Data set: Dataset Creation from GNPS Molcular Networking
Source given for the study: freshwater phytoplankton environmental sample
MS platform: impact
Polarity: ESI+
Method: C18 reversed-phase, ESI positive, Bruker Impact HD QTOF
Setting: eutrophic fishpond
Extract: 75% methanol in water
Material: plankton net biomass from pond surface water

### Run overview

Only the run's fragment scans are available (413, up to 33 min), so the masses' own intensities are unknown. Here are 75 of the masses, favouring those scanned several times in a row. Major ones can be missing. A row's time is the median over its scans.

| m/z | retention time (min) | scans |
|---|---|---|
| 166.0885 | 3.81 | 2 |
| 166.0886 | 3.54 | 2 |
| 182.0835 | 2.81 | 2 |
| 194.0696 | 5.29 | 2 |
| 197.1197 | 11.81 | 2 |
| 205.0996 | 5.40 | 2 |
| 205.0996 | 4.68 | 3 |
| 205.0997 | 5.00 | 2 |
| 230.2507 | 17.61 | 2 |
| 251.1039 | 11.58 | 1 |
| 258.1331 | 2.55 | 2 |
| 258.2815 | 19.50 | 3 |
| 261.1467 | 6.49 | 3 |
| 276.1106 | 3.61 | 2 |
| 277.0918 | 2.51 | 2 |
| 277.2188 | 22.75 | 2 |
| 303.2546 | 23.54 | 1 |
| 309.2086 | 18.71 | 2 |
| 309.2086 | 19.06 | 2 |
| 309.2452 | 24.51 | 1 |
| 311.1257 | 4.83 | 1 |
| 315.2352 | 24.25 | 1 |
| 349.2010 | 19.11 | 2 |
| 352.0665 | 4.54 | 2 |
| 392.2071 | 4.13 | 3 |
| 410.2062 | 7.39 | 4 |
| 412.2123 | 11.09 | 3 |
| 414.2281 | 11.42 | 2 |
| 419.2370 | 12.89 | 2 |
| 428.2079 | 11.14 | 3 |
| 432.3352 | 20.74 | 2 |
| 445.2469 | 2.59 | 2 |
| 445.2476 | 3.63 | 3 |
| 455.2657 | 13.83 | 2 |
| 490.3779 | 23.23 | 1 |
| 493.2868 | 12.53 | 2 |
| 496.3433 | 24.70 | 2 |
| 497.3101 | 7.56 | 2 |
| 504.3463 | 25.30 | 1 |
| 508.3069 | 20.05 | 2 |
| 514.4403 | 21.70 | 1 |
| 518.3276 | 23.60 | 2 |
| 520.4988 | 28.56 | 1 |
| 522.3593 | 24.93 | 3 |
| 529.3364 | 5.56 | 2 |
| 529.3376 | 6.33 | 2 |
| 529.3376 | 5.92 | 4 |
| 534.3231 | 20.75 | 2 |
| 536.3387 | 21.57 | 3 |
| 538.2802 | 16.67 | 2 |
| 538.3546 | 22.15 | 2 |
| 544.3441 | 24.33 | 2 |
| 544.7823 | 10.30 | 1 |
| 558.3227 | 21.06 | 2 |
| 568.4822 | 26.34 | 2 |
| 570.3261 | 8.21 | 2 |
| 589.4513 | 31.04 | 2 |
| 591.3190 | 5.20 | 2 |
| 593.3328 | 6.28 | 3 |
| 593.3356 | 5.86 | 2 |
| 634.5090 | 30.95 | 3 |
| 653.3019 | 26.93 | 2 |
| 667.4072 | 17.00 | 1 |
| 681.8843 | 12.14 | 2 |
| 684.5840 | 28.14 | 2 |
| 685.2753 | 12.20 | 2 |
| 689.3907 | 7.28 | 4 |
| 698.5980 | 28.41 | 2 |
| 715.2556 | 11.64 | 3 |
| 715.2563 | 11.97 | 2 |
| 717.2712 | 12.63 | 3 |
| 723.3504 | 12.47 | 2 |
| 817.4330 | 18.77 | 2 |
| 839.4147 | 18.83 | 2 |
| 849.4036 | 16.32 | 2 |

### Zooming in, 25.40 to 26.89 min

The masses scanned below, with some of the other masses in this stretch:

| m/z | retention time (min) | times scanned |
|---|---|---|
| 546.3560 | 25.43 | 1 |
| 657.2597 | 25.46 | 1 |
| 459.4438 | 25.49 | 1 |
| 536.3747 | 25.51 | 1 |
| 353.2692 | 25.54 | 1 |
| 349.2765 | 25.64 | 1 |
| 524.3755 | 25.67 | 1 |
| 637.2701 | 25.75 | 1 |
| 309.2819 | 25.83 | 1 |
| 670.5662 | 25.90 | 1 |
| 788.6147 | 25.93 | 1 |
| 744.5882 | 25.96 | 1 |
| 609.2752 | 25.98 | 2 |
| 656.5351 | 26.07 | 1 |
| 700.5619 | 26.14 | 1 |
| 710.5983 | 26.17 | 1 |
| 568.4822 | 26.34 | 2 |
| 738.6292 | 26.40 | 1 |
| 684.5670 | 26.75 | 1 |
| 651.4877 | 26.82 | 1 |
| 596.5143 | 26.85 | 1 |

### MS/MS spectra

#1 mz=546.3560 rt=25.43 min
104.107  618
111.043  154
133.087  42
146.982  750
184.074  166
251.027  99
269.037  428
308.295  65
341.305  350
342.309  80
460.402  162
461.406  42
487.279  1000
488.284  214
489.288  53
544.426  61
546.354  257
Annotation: A weak lead: LPC 18:0, C26H54NO7P, [M+Na]+. (p = 0.52).
Peaks: 104.107 = C5H14NO+; 111.043 = C6H7O2+; 146.982 = C2H5NaO4P+; 308.295 = C20H38NO+; 341.305 = C21H41O3+; 487.279 = C23H45NaO7P+ (C3H9N lost); 546.354 = precursor

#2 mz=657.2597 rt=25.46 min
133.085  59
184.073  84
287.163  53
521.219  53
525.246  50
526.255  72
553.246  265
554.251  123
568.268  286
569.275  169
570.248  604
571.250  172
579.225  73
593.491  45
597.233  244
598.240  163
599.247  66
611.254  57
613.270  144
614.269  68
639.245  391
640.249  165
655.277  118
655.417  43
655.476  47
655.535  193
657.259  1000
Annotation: Ranked ion formulas (unconfirmed): C35H37N4O9+ 0.22. Mass differences fit H2O to 639.245, C2H4O2 to 597.233.

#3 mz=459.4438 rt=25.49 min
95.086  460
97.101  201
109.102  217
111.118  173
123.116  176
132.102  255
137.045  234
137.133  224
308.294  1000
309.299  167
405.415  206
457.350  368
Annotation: By mass alone: 137.133 C10H17+, 132.102 C6H14NO2+, 97.101 C7H13+, 95.086 C7H11+.

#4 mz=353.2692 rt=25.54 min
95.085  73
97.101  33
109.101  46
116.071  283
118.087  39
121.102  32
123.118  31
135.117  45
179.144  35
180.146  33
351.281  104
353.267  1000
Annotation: Tentative composition C19H38NaO4+. This ion alone may not settle the call.

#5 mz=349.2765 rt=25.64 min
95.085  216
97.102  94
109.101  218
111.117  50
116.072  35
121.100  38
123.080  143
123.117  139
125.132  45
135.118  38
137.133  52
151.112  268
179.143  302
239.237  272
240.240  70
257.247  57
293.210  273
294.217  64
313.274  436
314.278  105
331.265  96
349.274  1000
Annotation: Ion formula C22H37O3+; adduct and structure open. (p = 0.92).
Peaks: 95.085 = C7H11+; 97.102 = C7H13+; 109.101 = C8H13+; 111.117 = C8H15+; 121.100 = C9H13+; 123.080 = C8H11O+; 123.117 = C9H15+; 125.132 = C9H17+; 135.118 = C10H15+; 137.133 = C10H17+; 151.112 = C10H15O+; 179.143 = C12H19O+; 239.237 = C16H31O+; 257.247 = C16H33O2+ (C6H4O lost); 293.210 = C18H29O3+ (C4H8 lost); 349.274 = precursor

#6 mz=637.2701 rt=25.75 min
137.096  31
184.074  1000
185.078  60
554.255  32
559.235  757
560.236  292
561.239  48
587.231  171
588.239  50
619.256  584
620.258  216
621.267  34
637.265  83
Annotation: Ranked ion formulas (unconfirmed): C33H41ClF3N2O5+ 0.80; C33H43ClN2NaO7+ 0.20. Top candidate: [M+H]+ of C33H40ClF3N2O5. Under C33H41ClF3N2O5+: fragments: 619.256 C33H39ClF3N2O4+, 587.231 C32H35ClF3N2O3+. Mass differences fit H2O to 619.256.

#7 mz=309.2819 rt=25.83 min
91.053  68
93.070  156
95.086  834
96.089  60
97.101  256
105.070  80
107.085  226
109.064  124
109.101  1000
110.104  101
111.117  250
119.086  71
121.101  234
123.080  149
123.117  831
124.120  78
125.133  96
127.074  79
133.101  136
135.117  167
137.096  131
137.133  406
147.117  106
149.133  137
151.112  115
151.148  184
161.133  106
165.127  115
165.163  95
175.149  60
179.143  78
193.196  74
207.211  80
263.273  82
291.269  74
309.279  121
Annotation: Ion formula C20H37O2+; adduct and structure open. (p = 1.00).
Peaks: 91.053 = C7H7+; 93.070 = C7H9+; 95.086 = C7H11+; 97.101 = C7H13+; 105.070 = C8H9+; 107.085 = C8H11+; 109.064 = C7H9O+; 109.101 = C8H13+; 111.117 = C8H15+; 119.086 = C9H11+; 121.101 = C9H13+; 123.080 = C8H11O+; 123.117 = C9H15+; 125.133 = C9H17+; 133.101 = C10H13+; 135.117 = C10H15+; 137.096 = C9H13O+; 137.133 = C10H17+; 147.117 = C11H15+; 149.133 = C11H17+; 151.112 = C10H15O+; 151.148 = C11H19+; 161.133 = C12H17+; 165.127 = C11H17O+; 165.163 = C12H21+; 179.143 = C12H19O+; 193.196 = C14H25+; 207.211 = C15H27+; 263.273 = C19H35+ (CH2O2 lost); 291.269 = C20H35O+ (H2O lost); 309.279 = precursor

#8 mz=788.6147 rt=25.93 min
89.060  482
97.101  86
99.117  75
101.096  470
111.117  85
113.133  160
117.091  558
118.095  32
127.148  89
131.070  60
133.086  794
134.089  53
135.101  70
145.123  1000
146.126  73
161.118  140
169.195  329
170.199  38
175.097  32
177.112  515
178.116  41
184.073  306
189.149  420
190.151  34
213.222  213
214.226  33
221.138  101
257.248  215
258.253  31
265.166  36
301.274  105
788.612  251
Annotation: By mass alone: 169.195 C12H25+, 161.118 C8H17O3+, 145.123 C8H17O2+, 135.101 C6H15O3+, 133.086 C6H13O3+, 127.148 C9H19+, 117.091 C6H13O2+, 113.133 C8H17+, 111.117 C8H15+, 101.096 C6H13O+, 99.117 C7H15+, 97.101 C7H13+, 89.060 C4H9O2+. Possible markers: 133.086 (polyethylene glycol unit), 89.060 (polyethylene glycol unit).

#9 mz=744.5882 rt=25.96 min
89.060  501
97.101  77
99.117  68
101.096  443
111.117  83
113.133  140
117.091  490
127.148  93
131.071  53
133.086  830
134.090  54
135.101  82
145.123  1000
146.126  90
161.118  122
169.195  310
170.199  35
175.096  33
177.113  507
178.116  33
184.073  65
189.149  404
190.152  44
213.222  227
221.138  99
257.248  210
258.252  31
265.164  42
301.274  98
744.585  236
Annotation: [M+NH4]+ of C38H78O12; a weak lead is CCCCCCCCCCCCOCCOCCOCCOCCOCCOCCOCCOCCOCCOCCOCCOCCCC or something close to it. (p = 0.51). Likely class: Organooxygen compounds.
Peaks: 89.060 = C4H9O2+; 97.101 = C7H13+; 99.117 = C7H15+; 101.096 = C6H13O+; 111.117 = C8H15+; 113.133 = C8H17+; 117.091 = C6H13O2+; 127.148 = C9H19+; 131.071 = C6H11O3+; 133.086 = C6H13O3+; 135.101 = C6H15O3+; 145.123 = C8H17O2+; 161.118 = C8H17O3+; 169.195 = C12H25+; 177.113 = C8H17O4+; 189.149 = C10H21O3+; 213.222 = C14H29O+; 221.138 = C10H21O5+; 257.248 = C16H33O2+; 265.164 = C12H25O6+; 301.274 = C18H37O3+; 744.585 = precursor

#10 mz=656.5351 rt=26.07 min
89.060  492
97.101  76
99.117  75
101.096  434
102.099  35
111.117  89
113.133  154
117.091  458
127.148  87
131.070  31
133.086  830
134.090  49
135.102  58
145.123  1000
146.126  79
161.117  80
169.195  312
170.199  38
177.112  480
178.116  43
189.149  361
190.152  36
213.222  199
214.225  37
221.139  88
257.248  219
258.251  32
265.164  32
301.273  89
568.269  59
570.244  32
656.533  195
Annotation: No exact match. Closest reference: Polidocanol, CCCCCCCCCCCCOCCOCCOCCOCCOCCOCCOCCOCCOCCO ([M+NH4]+ 600.4681), shifted by +56.0626 (+C4H8). Formula C34H70O10, [M+NH4]+. Probably C4H8 more (longer chain); the site is not known. The scaffold is a hypothesis.
Peaks: 97.101 = C7H13+; 99.117 = C7H15+; 101.096 = C6H13O+; 111.117 = C8H15+; 113.133 = C8H17+; 117.091 = C6H13O2+; 127.148 = C9H19+; 131.070 = C6H11O3+; 135.102 = C6H15O3+; 145.123 = C8H17O2+; 161.117 = C8H17O3+; 169.195 = C12H25+; 189.149 = C10H21O3+; 213.222 = C14H29O+; 257.248 = C16H33O2+; 265.164 = C12H25O6+; 301.273 = C18H37O3+; 656.533 = precursor

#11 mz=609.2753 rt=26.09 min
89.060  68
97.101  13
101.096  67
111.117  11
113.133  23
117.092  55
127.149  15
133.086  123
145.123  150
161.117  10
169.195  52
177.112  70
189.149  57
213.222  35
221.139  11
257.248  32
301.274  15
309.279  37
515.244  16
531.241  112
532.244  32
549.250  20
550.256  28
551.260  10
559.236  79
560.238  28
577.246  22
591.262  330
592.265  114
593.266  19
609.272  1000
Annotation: C35H37N4O6+; most likely C35H36N4O6 as [M+H]+. No structure assigned. (p = 0.76).
Peaks: 101.096 = C6H13O+; 113.133 = C8H17+; 117.092 = C6H13O2+; 127.149 = C9H19+; 145.123 = C8H17O2+; 169.195 = C12H25+; 189.149 = C10H21O3+; 531.241 = C33H31N4O3+ (C2H6O3 lost); 549.250 = C33H33N4O4+ (C2H4O2 lost); 559.236 = C34H31N4O4+; 577.246 = C34H33N4O5+ (CH4O lost); 591.262 = C35H35N4O5+ (H2O lost); 609.272 = precursor

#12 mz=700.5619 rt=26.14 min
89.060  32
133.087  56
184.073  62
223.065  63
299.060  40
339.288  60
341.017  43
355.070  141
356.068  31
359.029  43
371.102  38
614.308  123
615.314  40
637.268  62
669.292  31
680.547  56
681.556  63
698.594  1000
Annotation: Tentative composition C36H78NO11+.

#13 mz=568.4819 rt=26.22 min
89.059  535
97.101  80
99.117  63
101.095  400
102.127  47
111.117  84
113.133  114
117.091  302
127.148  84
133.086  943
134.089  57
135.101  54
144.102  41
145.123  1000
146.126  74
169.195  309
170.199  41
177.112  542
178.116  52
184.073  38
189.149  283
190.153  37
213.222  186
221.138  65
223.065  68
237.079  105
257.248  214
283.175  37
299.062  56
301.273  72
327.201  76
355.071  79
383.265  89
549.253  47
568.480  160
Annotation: [M+NH4]+ of C30H62O8; a weak lead is CCCCCCCCCCCCOCCOCCOCCOCCOCCOCCOCCOCCCC or something close to it. (p = 0.56).
Peaks: 97.101 = C7H13+; 99.117 = C7H15+; 101.095 = C6H13O+; 111.117 = C8H15+; 113.133 = C8H17+; 117.091 = C6H13O2+; 127.148 = C9H19+; 135.101 = C6H15O3+; 145.123 = C8H17O2+; 169.195 = C12H25+; 189.149 = C10H21O3+; 257.248 = C16H33O2+; 301.273 = C18H37O3+; 327.201 = C14H31O8+; 383.265 = C18H39O8+; 568.480 = precursor

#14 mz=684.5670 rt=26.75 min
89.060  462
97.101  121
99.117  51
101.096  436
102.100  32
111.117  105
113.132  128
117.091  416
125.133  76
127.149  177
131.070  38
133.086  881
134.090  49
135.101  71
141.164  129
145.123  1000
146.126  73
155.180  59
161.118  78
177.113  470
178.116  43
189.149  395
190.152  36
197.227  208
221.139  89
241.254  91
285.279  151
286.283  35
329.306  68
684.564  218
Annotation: Tentative composition C36H78NO10+. The call may need more than this one scan. (p = 0.57).
Possible structures for C36H74O10 [M+NH4]+ (probability): CCCCCCCCCCCCCCCCCCOCCOCCOCCOCCOCCOCCOCCOCCOCCO 22%; other 78%
Peaks: 97.101 = C7H13+; 99.117 = C7H15+; 101.096 = C6H13O+; 111.117 = C8H15+; 113.132 = C8H17+; 117.091 = C6H13O2+; 125.133 = C9H17+; 127.149 = C9H19+; 135.101 = C6H15O3+; 141.164 = C10H21+; 145.123 = C8H17O2+; 155.180 = C11H23+; 161.118 = C8H17O3+; 189.149 = C10H21O3+; 197.227 = C14H29+; 241.254 = C16H33O+; 285.279 = C18H37O2+; 329.306 = C20H41O3+; 684.564 = precursor

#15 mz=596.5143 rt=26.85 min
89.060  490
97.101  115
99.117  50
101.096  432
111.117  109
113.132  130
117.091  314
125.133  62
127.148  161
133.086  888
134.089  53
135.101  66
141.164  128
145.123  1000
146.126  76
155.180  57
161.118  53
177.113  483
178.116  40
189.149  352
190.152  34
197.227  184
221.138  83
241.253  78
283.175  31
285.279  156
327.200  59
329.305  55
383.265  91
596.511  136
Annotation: C32H70NO8+; most likely C32H66O8 as [M+NH4]+. No structure assigned. (p = 0.76). Likely class: Organooxygen compounds.
Possible structures for C32H66O8 [M+NH4]+ (probability): CCCCCCCCCCCCCCCCCCOCCOCCOCCOCCOCCOCCOCCO 44%; CCCCCCCCCCOCCOCCOCCOCCOCCOCCOCCOCCCCCCCC 7%; other 49%
Peaks: 97.101 = C7H13+; 99.117 = C7H15+; 101.096 = C6H13O+; 111.117 = C8H15+; 113.132 = C8H17+; 117.091 = C6H13O2+; 125.133 = C9H17+; 127.148 = C9H19+; 135.101 = C6H15O3+; 141.164 = C10H21+; 145.123 = C8H17O2+; 155.180 = C11H23+; 161.118 = C8H17O3+; 189.149 = C10H21O3+; 197.227 = C14H29+; 241.253 = C16H33O+; 285.279 = C18H37O2+; 327.200 = C14H31O8+; 383.265 = C18H39O8+; 596.511 = precursor

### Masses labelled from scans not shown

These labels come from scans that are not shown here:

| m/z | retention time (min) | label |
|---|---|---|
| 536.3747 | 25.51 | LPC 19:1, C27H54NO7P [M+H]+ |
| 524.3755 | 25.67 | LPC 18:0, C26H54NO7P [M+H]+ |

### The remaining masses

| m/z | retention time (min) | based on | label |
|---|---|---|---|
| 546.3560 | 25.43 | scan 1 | tentatively LPC 18:0, C26H54NO7P [M+Na]+ |
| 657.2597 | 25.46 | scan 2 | no label |
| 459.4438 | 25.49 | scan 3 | no label |
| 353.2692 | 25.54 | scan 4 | tentatively C19H38NaO4+ |
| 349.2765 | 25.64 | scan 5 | C22H37O3+ |
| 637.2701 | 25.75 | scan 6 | no label |
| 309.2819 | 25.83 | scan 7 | C20H37O2+ |
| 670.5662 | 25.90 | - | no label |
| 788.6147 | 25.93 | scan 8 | no label |
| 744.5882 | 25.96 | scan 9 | tentatively CCCCCCCCCCCCOCCOCCOCCOCCOCCOCCOCCOCCOCCOCCOCCOCCCC or an isomer, C38H78O12 [M+NH4]+, usually a lab contaminant |
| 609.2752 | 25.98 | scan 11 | probably C35H36N4O6 [M+H]+ |
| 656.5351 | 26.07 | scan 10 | probably C34H70O10 [M+NH4]+ |
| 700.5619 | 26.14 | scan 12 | tentatively C36H78NO11+ |
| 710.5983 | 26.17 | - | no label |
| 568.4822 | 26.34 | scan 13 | tentatively CCCCCCCCCCCCOCCOCCOCCOCCOCCOCCOCCOCCCC or an isomer, C30H62O8 [M+NH4]+, usually a lab contaminant |
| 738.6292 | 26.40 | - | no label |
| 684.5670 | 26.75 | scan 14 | tentatively C36H78NO10+ |
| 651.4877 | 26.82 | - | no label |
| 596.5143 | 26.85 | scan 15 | probably C32H66O8 [M+NH4]+ |